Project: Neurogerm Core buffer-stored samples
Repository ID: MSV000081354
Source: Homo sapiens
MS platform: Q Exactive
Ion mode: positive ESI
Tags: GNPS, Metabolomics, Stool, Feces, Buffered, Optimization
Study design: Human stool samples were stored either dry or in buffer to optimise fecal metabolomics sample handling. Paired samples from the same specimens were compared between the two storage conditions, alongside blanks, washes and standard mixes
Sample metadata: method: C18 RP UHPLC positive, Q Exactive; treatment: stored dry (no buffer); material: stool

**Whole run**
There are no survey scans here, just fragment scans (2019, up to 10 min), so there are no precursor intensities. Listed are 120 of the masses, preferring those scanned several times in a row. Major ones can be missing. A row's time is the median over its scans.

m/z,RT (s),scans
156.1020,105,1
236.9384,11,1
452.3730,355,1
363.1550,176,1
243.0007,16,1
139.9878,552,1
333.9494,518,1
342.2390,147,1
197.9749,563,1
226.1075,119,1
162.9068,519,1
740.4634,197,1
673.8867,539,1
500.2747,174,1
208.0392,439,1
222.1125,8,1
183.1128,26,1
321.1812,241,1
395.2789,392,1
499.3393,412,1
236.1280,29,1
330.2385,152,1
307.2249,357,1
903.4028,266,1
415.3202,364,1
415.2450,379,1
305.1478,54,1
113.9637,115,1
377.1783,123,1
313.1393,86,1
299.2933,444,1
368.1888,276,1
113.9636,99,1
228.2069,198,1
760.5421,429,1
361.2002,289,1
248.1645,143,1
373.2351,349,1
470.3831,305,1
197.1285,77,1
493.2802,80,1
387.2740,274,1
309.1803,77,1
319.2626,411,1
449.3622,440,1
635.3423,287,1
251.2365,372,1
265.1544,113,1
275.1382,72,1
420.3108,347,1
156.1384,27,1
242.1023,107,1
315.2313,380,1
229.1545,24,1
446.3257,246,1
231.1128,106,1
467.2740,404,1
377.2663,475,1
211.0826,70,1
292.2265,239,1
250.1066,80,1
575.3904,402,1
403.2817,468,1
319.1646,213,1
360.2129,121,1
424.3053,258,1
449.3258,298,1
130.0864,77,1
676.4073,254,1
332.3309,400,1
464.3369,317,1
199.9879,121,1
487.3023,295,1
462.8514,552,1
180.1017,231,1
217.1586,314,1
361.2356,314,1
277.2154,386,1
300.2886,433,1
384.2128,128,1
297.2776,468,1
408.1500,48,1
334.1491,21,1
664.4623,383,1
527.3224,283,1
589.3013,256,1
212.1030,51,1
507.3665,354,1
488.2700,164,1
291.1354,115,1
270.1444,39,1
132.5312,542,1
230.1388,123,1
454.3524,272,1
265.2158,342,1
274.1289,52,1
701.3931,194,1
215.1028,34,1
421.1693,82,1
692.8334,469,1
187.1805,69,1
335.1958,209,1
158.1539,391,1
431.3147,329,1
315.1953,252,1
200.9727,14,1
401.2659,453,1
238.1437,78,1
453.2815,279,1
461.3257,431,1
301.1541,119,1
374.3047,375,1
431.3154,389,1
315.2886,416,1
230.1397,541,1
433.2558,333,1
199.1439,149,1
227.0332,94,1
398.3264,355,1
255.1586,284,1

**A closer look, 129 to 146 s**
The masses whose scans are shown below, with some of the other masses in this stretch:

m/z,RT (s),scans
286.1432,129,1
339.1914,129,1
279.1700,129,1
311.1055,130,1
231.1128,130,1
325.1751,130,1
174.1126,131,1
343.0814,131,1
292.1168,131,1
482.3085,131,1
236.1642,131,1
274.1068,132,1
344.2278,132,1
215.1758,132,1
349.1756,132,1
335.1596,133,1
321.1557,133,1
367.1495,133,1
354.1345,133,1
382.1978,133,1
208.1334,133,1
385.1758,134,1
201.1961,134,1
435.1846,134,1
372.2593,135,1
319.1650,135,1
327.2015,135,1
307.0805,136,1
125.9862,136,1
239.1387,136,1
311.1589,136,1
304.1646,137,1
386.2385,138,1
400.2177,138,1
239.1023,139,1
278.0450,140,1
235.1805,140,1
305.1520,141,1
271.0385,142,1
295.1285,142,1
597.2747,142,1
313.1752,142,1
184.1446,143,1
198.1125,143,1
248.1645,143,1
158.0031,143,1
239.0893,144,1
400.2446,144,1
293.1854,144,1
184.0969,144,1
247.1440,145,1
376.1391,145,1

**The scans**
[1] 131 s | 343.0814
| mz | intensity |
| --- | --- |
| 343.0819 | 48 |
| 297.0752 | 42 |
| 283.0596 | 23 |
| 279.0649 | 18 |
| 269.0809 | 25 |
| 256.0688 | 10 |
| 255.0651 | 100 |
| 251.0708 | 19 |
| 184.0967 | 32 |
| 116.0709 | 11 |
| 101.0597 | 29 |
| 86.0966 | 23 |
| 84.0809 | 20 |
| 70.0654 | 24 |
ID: Mass differences fit CH2O2 to 297.0752, C2H4O2 to 283.0596, CH2O2 + H2O to 279.0649, C2H2O3 to 269.0809. By mass alone: 116.0709 C5H10NO2+, 86.0966 C5H12N+, 84.0809 C5H10N+, 70.0654 C4H8N+. Possible markers: 86.0966 (leucine or isoleucine immonium), 84.0809 (lysine or pipecolate immonium), 70.0654 (proline immonium). No formula scored well. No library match.

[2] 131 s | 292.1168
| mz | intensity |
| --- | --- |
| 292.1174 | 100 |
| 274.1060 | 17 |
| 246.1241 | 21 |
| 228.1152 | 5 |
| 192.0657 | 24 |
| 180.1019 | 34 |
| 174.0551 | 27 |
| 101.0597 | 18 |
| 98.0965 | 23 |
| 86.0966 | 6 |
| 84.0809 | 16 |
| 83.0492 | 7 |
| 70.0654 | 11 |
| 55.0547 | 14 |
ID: Best ion formula, uncertain: C15H18NO5+.
Peaks: 292.1174 = C15H18NO5+ (precursor); 274.1060 = C15H16NO4+ loss of H2O; 192.0657 = C10H10NO3+ loss of C5H8O2; 180.1019 = C10H14NO2+ loss of C5H4O3; 174.0551 = C10H8NO2+ loss of C5H10O3; 101.0597 = C5H9O2+ loss of C10H9NO3; 98.0965 = C6H12N+ loss of C9H6O5; 86.0966 = C5H12N+; 84.0809 = C5H10N+; 83.0492 = C5H7O+; 70.0654 = C4H8N+; 55.0547 = C4H7+

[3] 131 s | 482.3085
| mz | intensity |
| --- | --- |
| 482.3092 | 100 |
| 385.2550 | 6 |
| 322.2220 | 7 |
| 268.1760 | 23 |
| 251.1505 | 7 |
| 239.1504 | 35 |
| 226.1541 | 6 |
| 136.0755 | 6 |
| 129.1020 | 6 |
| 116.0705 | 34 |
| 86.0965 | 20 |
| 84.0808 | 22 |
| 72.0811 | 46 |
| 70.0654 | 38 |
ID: Best ion formula, uncertain: C22H40N7O5+.
Peaks: 482.3092 = C22H40N7O5+ (precursor); 385.2550 = C17H33N6O4+ loss of C5H7NO; 322.2220 = C16H28N5O2+ loss of C6H12N2O3; 268.1760 = C12H22N5O2+; 251.1505 = C12H19N4O2+; 239.1504 = C11H19N4O2+; 226.1541 = C11H20N3O2+; 136.0755 = C8H10NO+; 129.1020 = C6H13N2O+; 116.0705 = C5H10NO2+; 86.0965 = C5H12N+; 84.0808 = C5H10N+; 72.0811 = C4H10N+; 70.0654 = C4H8N+

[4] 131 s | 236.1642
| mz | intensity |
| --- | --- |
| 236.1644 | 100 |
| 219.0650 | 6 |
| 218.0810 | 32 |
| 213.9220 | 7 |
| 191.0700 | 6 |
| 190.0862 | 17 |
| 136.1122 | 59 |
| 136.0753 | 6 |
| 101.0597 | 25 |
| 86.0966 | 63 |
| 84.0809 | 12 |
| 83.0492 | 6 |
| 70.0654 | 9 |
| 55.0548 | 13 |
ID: The ion is C14H22NO2+.
Peaks: 236.1644 = C14H22NO2+ (precursor); 136.1122 = C9H14N+ loss of C5H8O2; 136.0753 = C8H10NO+ loss of C6H12O; 101.0597 = C5H9O2+ loss of C9H13N; 86.0966 = C5H12N+ loss of C9H10O2; 84.0809 = C5H10N+ loss of C9H12O2; 83.0492 = C5H7O+ loss of C9H15NO; 70.0654 = C4H8N+ loss of C10H14O2; 55.0548 = C4H7+ loss of C10H15NO2

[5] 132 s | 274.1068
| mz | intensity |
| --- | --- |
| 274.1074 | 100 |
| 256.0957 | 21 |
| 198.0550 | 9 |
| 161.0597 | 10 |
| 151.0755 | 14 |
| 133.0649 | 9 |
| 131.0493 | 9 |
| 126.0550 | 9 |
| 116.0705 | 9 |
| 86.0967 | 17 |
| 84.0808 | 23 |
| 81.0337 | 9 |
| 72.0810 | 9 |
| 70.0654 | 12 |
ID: Best ion formula, uncertain: C15H16NO4+.
Peaks: 274.1074 = C15H16NO4+ (precursor); 256.0957 = C15H14NO3+ loss of H2O; 198.0550 = C12H8NO2+ loss of C3H8O2; 161.0597 = C10H9O2+ loss of C5H7NO2; 151.0755 = C9H11O2+ loss of C6H5NO2; 133.0649 = C9H9O+ loss of C6H7NO3; 131.0493 = C9H7O+ loss of C6H9NO3; 126.0550 = C6H8NO2+ loss of C9H8O2; 116.0705 = C5H10NO2+ loss of C10H6O2; 84.0808 = C5H10N+ loss of C10H6O4; 81.0337 = C5H5O+ loss of C10H11NO3; 72.0810 = C4H10N+; 70.0654 = C4H8N+

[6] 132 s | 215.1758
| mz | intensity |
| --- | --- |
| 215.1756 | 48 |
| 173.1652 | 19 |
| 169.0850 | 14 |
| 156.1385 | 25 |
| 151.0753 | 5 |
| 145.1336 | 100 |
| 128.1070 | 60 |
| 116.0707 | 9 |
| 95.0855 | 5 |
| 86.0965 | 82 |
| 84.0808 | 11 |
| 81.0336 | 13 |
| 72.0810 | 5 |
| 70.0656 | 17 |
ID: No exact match. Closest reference: a known compound, CCC(=O)NCCCCCNC(C)=O ([M+H]+ 201.1598), shifted by +14.0157 (+CH2). That gives C11H22N2O2 ([M+H]+). Probably one more CH2 (methylated form or homolog); the site is not known. The link is tentative.
Peaks: 215.1756 = C11H23N2O2+ (precursor); 173.1652 = C9H21N2O+ loss of C2H2O; 156.1385 = C9H18NO+ loss of C2H5NO; 145.1336 = C7H17N2O+ loss of C4H6O; 128.1070 = C7H14NO+ loss of C4H9NO; 116.0707 = C5H10NO2+ loss of C6H13N; 86.0965 = C5H12N+ loss of C6H11NO2; 84.0808 = C5H10N+ loss of C6H13NO2; 72.0810 = C4H10N+ loss of C7H13NO2; 70.0656 = C4H8N+ loss of C7H15NO2

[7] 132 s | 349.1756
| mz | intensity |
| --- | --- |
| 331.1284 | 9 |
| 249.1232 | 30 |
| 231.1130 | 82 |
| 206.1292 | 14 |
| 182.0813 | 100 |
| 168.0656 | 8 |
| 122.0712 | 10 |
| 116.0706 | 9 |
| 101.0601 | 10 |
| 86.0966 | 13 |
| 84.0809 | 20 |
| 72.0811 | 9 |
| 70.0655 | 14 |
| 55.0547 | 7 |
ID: By mass alone: 122.0712 C6H8N3+, 116.0706 C5H10NO2+, 101.0601 C5H9O2+, 86.0966 C5H12N+, 84.0809 C5H10N+, 72.0811 C4H10N+, 70.0655 C4H8N+, 55.0547 C4H7+. Possible markers: 84.0809 (lysine or pipecolate immonium). Tentative formulas, best first: C18H25N2O5+ 0.43. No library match.

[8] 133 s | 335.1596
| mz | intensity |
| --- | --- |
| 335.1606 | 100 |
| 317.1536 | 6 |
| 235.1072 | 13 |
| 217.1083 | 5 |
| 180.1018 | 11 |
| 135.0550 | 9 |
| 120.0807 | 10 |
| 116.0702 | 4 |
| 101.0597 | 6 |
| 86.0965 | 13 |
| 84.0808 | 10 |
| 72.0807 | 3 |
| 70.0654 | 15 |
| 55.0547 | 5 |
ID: Best ion formula, uncertain: C17H23N2O5+. This ion alone may not settle the call.
Peaks: 335.1606 = C17H23N2O5+ (precursor); 235.1072 = C12H15N2O3+ loss of C5H8O2; 217.1083 = C10H17O5+ loss of C7H6N2; 180.1018 = C10H14NO2+ loss of C7H9NO3; 135.0550 = C7H7N2O+; 120.0807 = C8H10N+; 116.0702 = C5H10NO2+; 101.0597 = C5H9O2+; 86.0965 = C5H12N+; 84.0808 = C5H10N+; 72.0807 = C4H10N+; 70.0654 = C4H8N+; 55.0547 = C4H7+

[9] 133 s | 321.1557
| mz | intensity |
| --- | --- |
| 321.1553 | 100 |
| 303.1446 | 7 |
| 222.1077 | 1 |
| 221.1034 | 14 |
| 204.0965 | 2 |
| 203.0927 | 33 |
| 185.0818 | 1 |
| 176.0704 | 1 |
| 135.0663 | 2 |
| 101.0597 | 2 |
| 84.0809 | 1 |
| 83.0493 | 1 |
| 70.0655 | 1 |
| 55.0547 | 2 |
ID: Best formula C15H20N4O4 as [M+H]+; not identified further.
Peaks: 321.1553 = C15H21N4O4+ (precursor); 303.1446 = C15H19N4O3+ loss of H2O; 221.1034 = C10H13N4O2+ loss of C5H8O2; 203.0927 = C10H11N4O+ loss of C5H10O3; 135.0663 = C6H7N4+ loss of C9H14O4; 101.0597 = C5H9O2+; 55.0547 = C4H7+

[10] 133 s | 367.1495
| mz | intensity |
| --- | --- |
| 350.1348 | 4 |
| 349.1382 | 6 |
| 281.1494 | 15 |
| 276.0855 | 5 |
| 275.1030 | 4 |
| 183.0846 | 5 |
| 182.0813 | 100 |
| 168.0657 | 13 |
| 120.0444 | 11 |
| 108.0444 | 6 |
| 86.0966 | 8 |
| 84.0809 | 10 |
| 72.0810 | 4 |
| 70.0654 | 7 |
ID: Best ion formula, uncertain: C17H23N2O7+.
Peaks: 349.1382 = C17H21N2O6+ loss of H2O; 281.1494 = C14H21N2O4+ loss of C3H2O3; 276.0855 = C14H14NO5+ loss of C3H9NO2; 182.0813 = C9H12NO3+ loss of C8H11NO4; 168.0657 = C8H10NO3+ loss of C9H13NO4; 120.0444 = C7H6NO+; 108.0444 = C6H6NO+; 86.0966 = C5H12N+; 84.0809 = C5H10N+; 72.0810 = C4H10N+; 70.0654 = C4H8N+

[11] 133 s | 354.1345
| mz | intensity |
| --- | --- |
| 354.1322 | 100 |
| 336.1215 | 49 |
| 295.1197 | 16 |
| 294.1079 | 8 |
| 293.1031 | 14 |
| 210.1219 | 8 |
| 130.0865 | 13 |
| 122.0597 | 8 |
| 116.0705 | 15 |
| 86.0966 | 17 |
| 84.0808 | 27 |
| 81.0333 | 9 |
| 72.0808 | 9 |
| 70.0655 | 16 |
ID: The ion is best explained as C20H20NO5+.
Peaks: 354.1322 = C20H20NO5+ (precursor); 336.1215 = C20H18NO4+ loss of H2O; 295.1197 = C18H17NO3+•; 293.1031 = C18H15NO3+•; 130.0865 = C6H12NO2+; 122.0597 = C7H8NO+; 116.0705 = C5H10NO2+; 86.0966 = C5H12N+; 84.0808 = C5H10N+; 81.0333 = C5H5O+; 72.0808 = C4H10N+; 70.0655 = C4H8N+

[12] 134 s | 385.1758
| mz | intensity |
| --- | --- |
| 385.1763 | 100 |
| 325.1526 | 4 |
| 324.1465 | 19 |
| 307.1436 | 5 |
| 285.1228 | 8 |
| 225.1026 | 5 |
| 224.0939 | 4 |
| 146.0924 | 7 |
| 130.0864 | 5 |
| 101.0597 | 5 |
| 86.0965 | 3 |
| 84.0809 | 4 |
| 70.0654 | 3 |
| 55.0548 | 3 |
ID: By mass alone: 130.0864 C6H12NO2+, 86.0965 C5H12N+, 84.0809 C5H10N+, 70.0654 C4H8N+, 55.0548 C4H7+. Possible markers: 84.0809 (lysine or pipecolate immonium), 70.0654 (proline immonium). No formula scored well. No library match.

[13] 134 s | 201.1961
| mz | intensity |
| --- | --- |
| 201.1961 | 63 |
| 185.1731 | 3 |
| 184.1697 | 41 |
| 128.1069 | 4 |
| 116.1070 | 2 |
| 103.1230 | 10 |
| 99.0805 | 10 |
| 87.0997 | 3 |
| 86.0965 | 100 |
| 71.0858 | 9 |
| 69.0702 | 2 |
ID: [M+H]+ of C11H24N2O; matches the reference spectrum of CCCCCC(=O)NCCCCCN.
Peaks: 201.1961 = C11H25N2O+ (precursor); 184.1697 = C11H22NO+ loss of NH3; 128.1069 = C7H14NO+ loss of C4H11N; 116.1070 = C6H14NO+ loss of C5H11N; 103.1230 = C5H15N2+ loss of C6H10O; 99.0805 = C6H11O+ loss of C5H14N2; 86.0965 = C5H12N+ loss of C6H13NO; 71.0858 = C5H11+ loss of C6H14N2O; 69.0702 = C5H9+ loss of C6H16N2O

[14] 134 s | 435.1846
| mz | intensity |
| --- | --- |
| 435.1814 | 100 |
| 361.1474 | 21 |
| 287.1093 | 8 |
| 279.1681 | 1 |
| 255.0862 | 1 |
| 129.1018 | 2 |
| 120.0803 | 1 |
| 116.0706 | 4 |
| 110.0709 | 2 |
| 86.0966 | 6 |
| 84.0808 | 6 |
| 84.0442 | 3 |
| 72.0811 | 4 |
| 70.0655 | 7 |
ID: By mass alone: 120.0803 C8H10N+, 116.0706 C5H10NO2+, 110.0709 C5H8N3+, 86.0966 C5H12N+, 84.0808 C5H10N+, 84.0442 C4H6NO+, 72.0811 C4H10N+, 70.0655 C4H8N+. Possible markers: 86.0966 (leucine or isoleucine immonium), 84.0808 (lysine or pipecolate immonium), 70.0655 (proline immonium). No formula scored well. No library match.

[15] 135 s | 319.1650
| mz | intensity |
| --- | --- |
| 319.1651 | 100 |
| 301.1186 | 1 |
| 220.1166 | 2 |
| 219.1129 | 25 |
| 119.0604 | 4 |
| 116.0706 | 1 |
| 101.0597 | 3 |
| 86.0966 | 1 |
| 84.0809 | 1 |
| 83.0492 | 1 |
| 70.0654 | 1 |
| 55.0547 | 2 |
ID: Best ion formula, uncertain: C17H23N2O4+.
Possible structures for C17H23N2O4 [M]+ (probability): O=C(O)CCCCn1c[n+](CCCCC(=O)O)c2ccccc21 (in silico): 0.15; other: 0.85
Peaks: 319.1651 = C17H23N2O4+ (precursor); 219.1129 = C12H15N2O2+ loss of C5H8O2; 119.0604 = C7H7N2+; 101.0597 = C5H9O2+; 84.0809 = C5H10N+; 55.0547 = C4H7+

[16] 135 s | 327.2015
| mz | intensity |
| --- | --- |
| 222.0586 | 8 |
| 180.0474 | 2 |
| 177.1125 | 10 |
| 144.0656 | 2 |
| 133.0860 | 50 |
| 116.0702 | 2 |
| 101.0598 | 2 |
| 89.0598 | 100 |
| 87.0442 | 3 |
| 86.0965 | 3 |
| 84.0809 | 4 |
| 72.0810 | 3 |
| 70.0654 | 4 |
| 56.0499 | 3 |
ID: [M+H]+ of C14H30O8: heptaethylene glycol, OCCOCCOCCOCCOCCOCCOCCO. Likely class: Organooxygen compounds.
Possible structures for C14H30O8 [M+H]+ (probability): heptaethylene glycol, OCCOCCOCCOCCOCCOCCOCCO: 0.95; other: 0.05
Peaks: 177.1125 = C8H17O4+ loss of C6H14O4; 133.0860 = C6H13O3+ loss of C8H18O5; 89.0598 = C4H9O2+

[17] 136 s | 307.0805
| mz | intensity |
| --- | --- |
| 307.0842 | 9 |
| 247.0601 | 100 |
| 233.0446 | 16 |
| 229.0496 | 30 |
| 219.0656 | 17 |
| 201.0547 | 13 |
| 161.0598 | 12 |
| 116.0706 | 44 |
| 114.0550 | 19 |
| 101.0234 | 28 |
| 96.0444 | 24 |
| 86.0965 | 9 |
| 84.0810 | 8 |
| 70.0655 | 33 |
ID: Mass differences fit C2H4O2 to 247.0601. By mass alone: 116.0706 C5H10NO2+, 114.0550 C5H8NO2+, 101.0234 C4H5O3+, 86.0965 C5H12N+, 84.0810 C5H10N+, 70.0655 C4H8N+. Possible markers: 70.0655 (proline immonium). No formula scored well. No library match.

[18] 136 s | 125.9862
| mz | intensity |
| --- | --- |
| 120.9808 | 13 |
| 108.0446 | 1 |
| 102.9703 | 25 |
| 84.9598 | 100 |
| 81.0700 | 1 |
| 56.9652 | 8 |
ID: Reads as calcium adduct ion (CaC3H4NO2+).

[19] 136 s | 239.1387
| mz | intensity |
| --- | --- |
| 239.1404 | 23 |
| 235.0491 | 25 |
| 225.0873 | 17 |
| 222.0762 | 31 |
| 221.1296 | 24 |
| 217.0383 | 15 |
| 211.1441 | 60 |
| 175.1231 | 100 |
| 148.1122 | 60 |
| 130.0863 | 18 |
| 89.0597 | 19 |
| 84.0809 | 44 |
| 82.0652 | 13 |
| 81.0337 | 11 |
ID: Ion C12H19N2O3+, likely [M+H]+ of C12H18N2O3; structure open. Likely class: Carboxylic acids and derivatives.
Possible structures for C12H18N2O3 [M+H]+ (probability): 2-amino-6-(2-formyl-5-methylpyrrol-1-yl)hexanoic acid, Cc1ccc(C=O)n1CCCCC(N)C(=O)O (in silico): 0.15; other: 0.85
Peaks: 239.1404 = C12H19N2O3+ (precursor); 221.1296 = C12H17N2O2+ loss of H2O; 211.1441 = C11H19N2O2+ loss of CO; 175.1231 = C11H15N2+ loss of CH2O2 + H2O; 148.1122 = C10H14N+ loss of C2H5NO3; 130.0863 = C6H12NO2+ loss of C6H7NO; 84.0809 = C5H10N+ loss of C7H9NO3; 82.0652 = C5H8N+ loss of C7H11NO3; 81.0337 = C5H5O+ loss of C7H14N2O2

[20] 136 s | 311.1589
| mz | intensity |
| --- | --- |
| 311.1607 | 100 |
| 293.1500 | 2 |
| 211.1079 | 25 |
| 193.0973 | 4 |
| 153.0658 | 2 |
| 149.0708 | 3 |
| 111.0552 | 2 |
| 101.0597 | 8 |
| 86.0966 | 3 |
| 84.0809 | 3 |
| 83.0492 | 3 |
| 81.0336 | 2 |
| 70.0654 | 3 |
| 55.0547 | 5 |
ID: Best ion formula, uncertain: C15H23N2O5+.
Possible structures for C15H22N2O5 [M+H]+ (probability): 5-[[3-(4-carboxybutoxy)-2-pyridinyl]amino]pentanoic acid, O=C(O)CCCCNc1ncccc1OCCCCC(=O)O: 0.30; O=C(O)CCCCN(CCCCC(=O)O)c1ncccc1O (in silico): 0.03; other: 0.67
Peaks: 311.1607 = C15H23N2O5+ (precursor); 293.1500 = C15H21N2O4+ loss of H2O; 211.1079 = C10H15N2O3+ loss of C5H8O2; 193.0973 = C10H13N2O2+ loss of C5H10O3; 153.0658 = C7H9N2O2+ loss of C8H14O3; 149.0708 = C8H9N2O+ loss of C7H14O4; 111.0552 = C5H7N2O+; 101.0597 = C5H9O2+; 86.0966 = C5H12N+; 84.0809 = C5H10N+; 83.0492 = C5H7O+; 81.0336 = C5H5O+; 70.0654 = C4H8N+; 55.0547 = C4H7+

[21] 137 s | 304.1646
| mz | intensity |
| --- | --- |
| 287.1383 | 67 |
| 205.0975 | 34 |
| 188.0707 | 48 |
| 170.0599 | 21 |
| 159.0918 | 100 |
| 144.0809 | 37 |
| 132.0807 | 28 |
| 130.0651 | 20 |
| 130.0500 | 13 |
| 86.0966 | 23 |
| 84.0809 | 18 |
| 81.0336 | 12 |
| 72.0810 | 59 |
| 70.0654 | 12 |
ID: [M+H]+ of C16H21N3O3; probably Val-trp, CC(C)C(N)C(=O)NC(Cc1c[nH]c2ccccc12)C(=O)O or a near isomer. Likely class: Carboxylic acids and derivatives.
Peaks: 287.1383 = C16H19N2O3+ loss of NH3; 205.0975 = C11H13N2O2+ loss of C5H9NO; 188.0707 = C11H10NO2+ loss of C5H12N2O; 170.0599 = C11H8NO+ loss of C5H14N2O2; 159.0918 = C10H11N2+ loss of C6H11NO3; 144.0809 = C10H10N+ loss of C6H12N2O3; 132.0807 = C9H10N+ loss of C7H12N2O3; 130.0651 = C9H8N+ loss of C7H14N2O3; 130.0500 = C5H8NO3+ loss of C11H14N2; 86.0966 = C5H12N+; 84.0809 = C5H10N+; 81.0336 = C5H5O+; 72.0810 = C4H10N+; 70.0654 = C4H8N+

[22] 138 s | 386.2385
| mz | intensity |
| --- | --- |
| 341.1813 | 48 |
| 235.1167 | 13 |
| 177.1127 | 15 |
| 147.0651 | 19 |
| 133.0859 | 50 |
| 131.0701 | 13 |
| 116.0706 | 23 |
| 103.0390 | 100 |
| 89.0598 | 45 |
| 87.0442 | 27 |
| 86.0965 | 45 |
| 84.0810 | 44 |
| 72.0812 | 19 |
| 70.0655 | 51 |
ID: The ion is C16H36NO9+.
Peaks: 341.1813 = C14H29O9+ loss of C2H7N; 177.1127 = C8H17O4+; 147.0651 = C6H11O4+; 133.0859 = C6H13O3+; 131.0701 = C6H11O3+; 103.0390 = C4H7O3+; 89.0598 = C4H9O2+; 87.0442 = C4H7O2+

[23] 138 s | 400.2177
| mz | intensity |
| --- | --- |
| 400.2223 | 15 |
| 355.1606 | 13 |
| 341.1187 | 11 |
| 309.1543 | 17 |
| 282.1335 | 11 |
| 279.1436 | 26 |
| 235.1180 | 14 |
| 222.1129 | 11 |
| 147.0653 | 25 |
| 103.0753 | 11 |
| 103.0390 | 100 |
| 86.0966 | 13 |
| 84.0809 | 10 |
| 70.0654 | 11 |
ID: Ion C16H34NO10+, likely [M+NH4]+ of C16H30O10; structure open. Likely class: Carboxylic acids and derivatives.
Possible structures for C16H30O10 [M+NH4]+ (probability): COC(=O)CCOCCOCCOCCOCCOCCOCC(=O)O: 0.10; CCOC(=O)COCCOCCOCCOCCOCCOCC(=O)O (in silico): 0.07; other: 0.83
Peaks: 400.2223 = C16H34NO10+ (precursor); 355.1606 = C14H27O10+ loss of C2H7N; 309.1543 = C13H25O8+ loss of C3H9NO2; 282.1335 = C14H20NO5+; 279.1436 = C12H23O7+ loss of C4H11NO3; 235.1180 = C10H19O6+ loss of C6H15NO4; 147.0653 = C6H11O4+; 103.0753 = C5H11O2+; 103.0390 = C4H7O3+

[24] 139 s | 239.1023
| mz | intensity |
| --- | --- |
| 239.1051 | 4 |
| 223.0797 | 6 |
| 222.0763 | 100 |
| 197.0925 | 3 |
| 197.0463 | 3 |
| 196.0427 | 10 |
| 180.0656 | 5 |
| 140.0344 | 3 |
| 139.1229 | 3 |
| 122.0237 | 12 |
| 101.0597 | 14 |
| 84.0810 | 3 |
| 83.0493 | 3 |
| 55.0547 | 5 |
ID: The ion is C11H15N2O4+.
Peaks: 239.1051 = C11H15N2O4+ (precursor); 222.0763 = C11H12NO4+ loss of NH3; 180.0656 = C9H10NO3+ loss of C2H5NO; 122.0237 = C6H4NO2+ loss of C5H11NO2; 101.0597 = C5H9O2+ loss of C6H6N2O2; 55.0547 = C4H7+ loss of C7H8N2O4

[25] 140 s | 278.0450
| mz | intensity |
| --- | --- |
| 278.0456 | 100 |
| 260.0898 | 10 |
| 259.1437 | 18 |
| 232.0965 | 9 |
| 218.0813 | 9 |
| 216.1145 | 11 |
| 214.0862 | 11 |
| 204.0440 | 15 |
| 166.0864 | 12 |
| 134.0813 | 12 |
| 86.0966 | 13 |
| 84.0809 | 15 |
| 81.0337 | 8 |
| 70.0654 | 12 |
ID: Mass differences fit C2H2O3 to 204.0440. By mass alone: 84.0809 C5H10N+, 81.0337 C5H5O+, 70.0654 C4H8N+. Possible markers: 84.0809 (lysine or pipecolate immonium), 70.0654 (proline immonium). No formula scored well. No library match.

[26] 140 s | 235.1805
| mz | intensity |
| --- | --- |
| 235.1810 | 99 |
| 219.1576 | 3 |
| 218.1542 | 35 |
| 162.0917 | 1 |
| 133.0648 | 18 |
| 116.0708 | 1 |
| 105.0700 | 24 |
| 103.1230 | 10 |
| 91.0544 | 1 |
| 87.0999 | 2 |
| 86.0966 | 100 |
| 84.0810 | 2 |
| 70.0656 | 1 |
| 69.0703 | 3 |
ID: Ion C14H23N2O+, likely [M+H]+ of C14H22N2O; structure open.
Possible structures for C14H22N2O [M+H]+ (probability): N-(5-aminopentyl)-3-phenylpropanamide, NCCCCCNC(=O)CCc1ccccc1 (in silico): 0.13; N-(5-aminopentyl)-2-(4-methylphenyl)acetamide, Cc1ccc(CC(=O)NCCCCCN)cc1: 0.04; other: 0.83
Peaks: 235.1810 = C14H23N2O+ (precursor); 218.1542 = C14H20NO+ loss of NH3; 133.0648 = C9H9O+ loss of C5H14N2; 105.0700 = C8H9+ loss of C6H14N2O; 103.1230 = C5H15N2+ loss of C9H8O; 86.0966 = C5H12N+ loss of C9H11NO

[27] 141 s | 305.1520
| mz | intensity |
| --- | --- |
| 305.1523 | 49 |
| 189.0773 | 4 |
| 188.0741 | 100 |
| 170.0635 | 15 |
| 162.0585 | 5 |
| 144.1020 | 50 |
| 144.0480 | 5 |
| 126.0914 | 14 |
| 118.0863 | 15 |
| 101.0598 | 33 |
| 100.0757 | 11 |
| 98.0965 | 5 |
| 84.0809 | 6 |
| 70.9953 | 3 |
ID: Ion C13H25N2O4S+, likely [M+H]+ of C13H24N2O4S; structure open. Likely class: Carboxylic acids and derivatives.
Peaks: 305.1523 = C13H25N2O4S+ (precursor); 188.0741 = C8H14NO2S+ loss of C5H11NO2; 170.0635 = C8H12NOS+ loss of C5H13NO3; 162.0585 = C6H12NO2S+ loss of C7H13NO2; 144.1020 = C7H14NO2+ loss of C6H11NO2S; 144.0480 = C6H10NOS+ loss of C7H15NO3; 126.0914 = C7H12NO+ loss of C6H13NO3S; 118.0863 = C5H12NO2+ loss of C8H13NO2S; 101.0598 = C5H9O2+; 100.0757 = C5H10NO+; 98.0965 = C6H12N+; 84.0809 = C5H10N+

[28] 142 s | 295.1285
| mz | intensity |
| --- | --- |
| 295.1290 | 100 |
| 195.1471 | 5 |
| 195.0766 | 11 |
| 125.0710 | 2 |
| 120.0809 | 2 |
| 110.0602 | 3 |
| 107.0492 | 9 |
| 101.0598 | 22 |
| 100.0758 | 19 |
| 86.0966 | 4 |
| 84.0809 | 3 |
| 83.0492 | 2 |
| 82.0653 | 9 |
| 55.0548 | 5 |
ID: Best ion formula, uncertain: C14H19N2O5+.
Peaks: 295.1290 = C14H19N2O5+ (precursor); 195.0766 = C9H11N2O3+ loss of C5H8O2; 125.0710 = C6H9N2O+ loss of C8H10O4; 120.0809 = C8H10N+ loss of C6H9NO5; 110.0602 = C6H8NO+ loss of C8H11NO4; 107.0492 = C7H7O+ loss of C7H12N2O4; 101.0598 = C5H9O2+ loss of C9H10N2O3; 100.0758 = C5H10NO+ loss of C9H9NO4; 86.0966 = C5H12N+; 84.0809 = C5H10N+; 83.0492 = C5H7O+; 82.0653 = C5H8N+; 55.0548 = C4H7+

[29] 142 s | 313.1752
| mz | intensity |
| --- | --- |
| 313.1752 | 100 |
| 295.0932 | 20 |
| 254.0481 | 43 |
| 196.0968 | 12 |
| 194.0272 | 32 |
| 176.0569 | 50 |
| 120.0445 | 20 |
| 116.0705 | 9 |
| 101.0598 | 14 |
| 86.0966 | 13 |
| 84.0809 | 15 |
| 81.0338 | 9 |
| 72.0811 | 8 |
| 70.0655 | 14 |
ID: By mass alone: 116.0705 C5H10NO2+, 101.0598 C5H9O2+, 86.0966 C5H12N+, 84.0809 C5H10N+, 81.0338 C5H5O+, 72.0811 C4H10N+, 70.0655 C4H8N+. Possible markers: 86.0966 (leucine or isoleucine immonium), 84.0809 (lysine or pipecolate immonium), 70.0655 (proline immonium). No formula scored well. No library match.

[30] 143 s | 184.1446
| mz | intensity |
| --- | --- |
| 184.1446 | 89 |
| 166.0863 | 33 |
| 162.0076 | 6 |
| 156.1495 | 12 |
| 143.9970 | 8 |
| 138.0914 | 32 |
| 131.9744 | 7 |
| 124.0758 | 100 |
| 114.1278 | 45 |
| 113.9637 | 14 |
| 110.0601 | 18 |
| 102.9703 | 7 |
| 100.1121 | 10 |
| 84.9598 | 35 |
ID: Ion C9H18N3O+, likely [M+H]+ of C9H17N3O; structure open. Likely class: Carboxylic acids and derivatives. A better scan would help confirm this.
Possible structures for C9H17N3O [M+H]+ (probability): CCCCCC1C(=O)N=C(N)N1C (in silico): 0.13; other: 0.87
Peaks: 184.1446 = C9H18N3O+ (precursor); 156.1495 = C8H18N3+ loss of CO; 138.0914 = C8H12NO+ loss of CH6N2; 124.0758 = C7H10NO+ loss of C2H8N2; 114.1278 = C7H16N+ loss of C2H2N2O; 110.0601 = C6H8NO+ loss of C3H10N2; 100.1121 = C6H14N+ loss of C3H4N2O

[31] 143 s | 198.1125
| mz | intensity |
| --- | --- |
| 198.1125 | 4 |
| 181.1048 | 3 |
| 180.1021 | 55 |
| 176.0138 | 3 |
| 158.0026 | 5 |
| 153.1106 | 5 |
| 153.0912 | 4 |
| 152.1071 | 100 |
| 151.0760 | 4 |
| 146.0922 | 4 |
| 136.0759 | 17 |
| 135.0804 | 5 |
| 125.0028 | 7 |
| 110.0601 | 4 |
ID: Ion C10H16NO3+, likely [M+H]+ of C10H15NO3; structure open.
Peaks: 198.1125 = C10H16NO3+ (precursor); 180.1021 = C10H14NO2+ loss of H2O; 153.0912 = C9H13O2+ loss of CH3NO; 152.1071 = C9H14NO+ loss of CH2O2; 136.0759 = C8H10NO+ loss of C2H6O2; 135.0804 = C9H11O+ loss of CH5NO2

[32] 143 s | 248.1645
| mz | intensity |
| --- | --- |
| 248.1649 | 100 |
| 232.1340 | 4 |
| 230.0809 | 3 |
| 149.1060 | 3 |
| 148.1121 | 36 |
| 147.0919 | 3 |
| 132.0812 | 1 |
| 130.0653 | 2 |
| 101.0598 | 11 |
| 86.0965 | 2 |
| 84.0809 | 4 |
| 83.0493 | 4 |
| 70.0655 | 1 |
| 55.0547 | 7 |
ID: The ion is C15H22NO2+.
Peaks: 248.1649 = C15H22NO2+ (precursor); 232.1340 = C14H18NO2+ loss of CH4; 148.1121 = C10H14N+ loss of C5H8O2; 132.0812 = C9H10N+ loss of C6H12O2; 130.0653 = C9H8N+ loss of C6H14O2; 101.0598 = C5H9O2+ loss of C10H13N; 86.0965 = C5H12N+ loss of C10H10O2; 84.0809 = C5H10N+ loss of C10H12O2; 83.0493 = C5H7O+ loss of C10H15NO; 70.0655 = C4H8N+ loss of C11H14O2; 55.0547 = C4H7+ loss of C11H15NO2

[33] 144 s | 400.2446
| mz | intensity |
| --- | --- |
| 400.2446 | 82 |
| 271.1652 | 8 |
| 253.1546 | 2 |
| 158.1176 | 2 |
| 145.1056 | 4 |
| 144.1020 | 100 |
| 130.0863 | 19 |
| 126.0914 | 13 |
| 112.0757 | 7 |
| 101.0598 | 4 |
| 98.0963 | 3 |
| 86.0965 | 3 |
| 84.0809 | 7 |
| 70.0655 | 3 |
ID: Best ion formula, uncertain: C19H34N3O6+.
Peaks: 400.2446 = C19H34N3O6+ (precursor); 271.1652 = C13H23N2O4+ loss of C6H11NO2; 144.1020 = C7H14NO2+; 130.0863 = C6H12NO2+; 126.0914 = C7H12NO+; 112.0757 = C6H10NO+; 84.0809 = C5H10N+

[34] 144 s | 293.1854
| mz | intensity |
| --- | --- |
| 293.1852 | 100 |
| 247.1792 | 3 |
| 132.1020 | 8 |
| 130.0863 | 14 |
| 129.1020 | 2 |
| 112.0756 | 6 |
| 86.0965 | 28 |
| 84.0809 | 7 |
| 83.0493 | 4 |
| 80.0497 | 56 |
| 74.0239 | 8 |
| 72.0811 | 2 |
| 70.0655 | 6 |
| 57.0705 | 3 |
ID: The ion is C16H25N2O3+. Likely class: Carboxylic acids and derivatives.
Possible structures for C16H25N2O3 [M]+ (probability): CC(C)CC(NC(=O)CCCC[n+]1ccccc1)C(=O)O: 0.20; other: 0.80
Peaks: 293.1852 = C16H25N2O3+ (precursor); 247.1792 = C15H23N2O+ loss of CH2O2; 132.1020 = C6H14NO2+ loss of C10H11NO; 130.0863 = C6H12NO2+ loss of C10H13NO; 129.1020 = C6H13N2O+ loss of C10H12O2; 112.0756 = C6H10NO+ loss of C10H15NO2; 86.0965 = C5H12N+; 84.0809 = C5H10N+; 83.0493 = C5H7O+; 80.0497 = C5H6N+; 74.0239 = C2H4NO2+; 72.0811 = C4H10N+; 70.0655 = C4H8N+; 57.0705 = C4H9+

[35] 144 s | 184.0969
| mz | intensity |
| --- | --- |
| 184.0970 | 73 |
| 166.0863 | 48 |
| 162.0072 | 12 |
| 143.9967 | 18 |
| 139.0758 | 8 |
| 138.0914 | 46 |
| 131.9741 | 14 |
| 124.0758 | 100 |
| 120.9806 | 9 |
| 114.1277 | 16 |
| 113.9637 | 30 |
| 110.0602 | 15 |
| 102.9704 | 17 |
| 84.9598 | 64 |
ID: Ion C9H14NO3+, likely [M+H]+ of C9H13NO3; structure open. A better scan would help confirm this.
Possible structures for C9H13NO3 [M+H]+ (probability): CC1(C)OC(=O)C2C(=O)NCCC21: 0.06; O=C(O)CC12CCCN1C(=O)CC2 (in silico): 0.04; other: 0.90
Peaks: 184.0970 = C9H14NO3+ (precursor); 166.0863 = C9H12NO2+ loss of H2O; 139.0758 = C8H11O2+ loss of CH3NO; 138.0914 = C8H12NO+ loss of CH2O2; 124.0758 = C7H10NO+ loss of C2H4O2; 110.0602 = C6H8NO+ loss of C3H6O2

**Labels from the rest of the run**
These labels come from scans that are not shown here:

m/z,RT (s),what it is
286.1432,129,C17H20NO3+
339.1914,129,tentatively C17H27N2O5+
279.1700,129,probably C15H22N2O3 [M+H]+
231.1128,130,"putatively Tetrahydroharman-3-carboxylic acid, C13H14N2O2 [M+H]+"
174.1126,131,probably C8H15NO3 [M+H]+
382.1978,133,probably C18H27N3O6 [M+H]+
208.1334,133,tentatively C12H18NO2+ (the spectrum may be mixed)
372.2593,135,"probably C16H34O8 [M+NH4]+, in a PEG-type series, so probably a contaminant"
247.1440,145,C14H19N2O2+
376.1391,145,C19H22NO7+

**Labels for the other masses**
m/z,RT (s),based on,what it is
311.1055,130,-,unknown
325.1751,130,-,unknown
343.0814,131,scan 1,unknown
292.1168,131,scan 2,tentatively C15H18NO5+
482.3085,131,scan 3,tentatively C22H40N7O5+
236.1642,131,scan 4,C14H22NO2+
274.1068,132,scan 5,tentatively C15H16NO4+
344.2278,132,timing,"probably [M+NH4]+ of the molecule that gives 327.2015 (heptaethylene glycol), usually a lab contaminant"
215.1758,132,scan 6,probably C11H22N2O2 [M+H]+
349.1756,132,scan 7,unknown
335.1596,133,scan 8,tentatively C17H23N2O5+
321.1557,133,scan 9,probably C15H20N4O4 [M+H]+
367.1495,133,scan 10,tentatively C17H23N2O7+
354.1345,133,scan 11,C20H20NO5+
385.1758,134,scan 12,unknown
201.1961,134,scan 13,"putatively CCCCCC(=O)NCCCCCN, C11H24N2O [M+H]+"
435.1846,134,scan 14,unknown
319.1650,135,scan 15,tentatively C17H23N2O4+
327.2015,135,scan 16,"heptaethylene glycol, C14H30O8 [M+H]+, usually a lab contaminant"
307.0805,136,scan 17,unknown
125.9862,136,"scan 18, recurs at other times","probably a calcium adduct ion (perhaps background, or a peak's tail)"
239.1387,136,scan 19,probably C12H18N2O3 [M+H]+
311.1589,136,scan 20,tentatively C15H23N2O5+
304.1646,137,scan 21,"likely Val-trp or an isomer, C16H21N3O3 [M+H]+"
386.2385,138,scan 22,"C16H36NO9+, in a PEG-type series, so probably a contaminant"
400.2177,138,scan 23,probably C16H30O10 [M+NH4]+
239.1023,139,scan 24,C11H15N2O4+
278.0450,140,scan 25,unknown
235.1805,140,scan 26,probably C14H22N2O [M+H]+
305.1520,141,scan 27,probably C13H24N2O4S [M+H]+
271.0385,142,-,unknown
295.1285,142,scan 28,tentatively C14H19N2O5+
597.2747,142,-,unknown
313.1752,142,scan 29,unknown
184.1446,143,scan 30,probably C9H17N3O [M+H]+
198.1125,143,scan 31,probably C10H15NO3 [M+H]+
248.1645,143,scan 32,C15H22NO2+
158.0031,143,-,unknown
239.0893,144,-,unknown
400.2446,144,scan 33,tentatively C19H34N3O6+
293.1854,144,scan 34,C16H25N2O3+
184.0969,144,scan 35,probably C9H13NO3 [M+H]+

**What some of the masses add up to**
- At 135 s, 2 masses probably come from one molecule, heptaethylene glycol (C14H30O8), usually a lab contaminant: 327.2015 [M+H]+ and 344.2278 [M+NH4]+.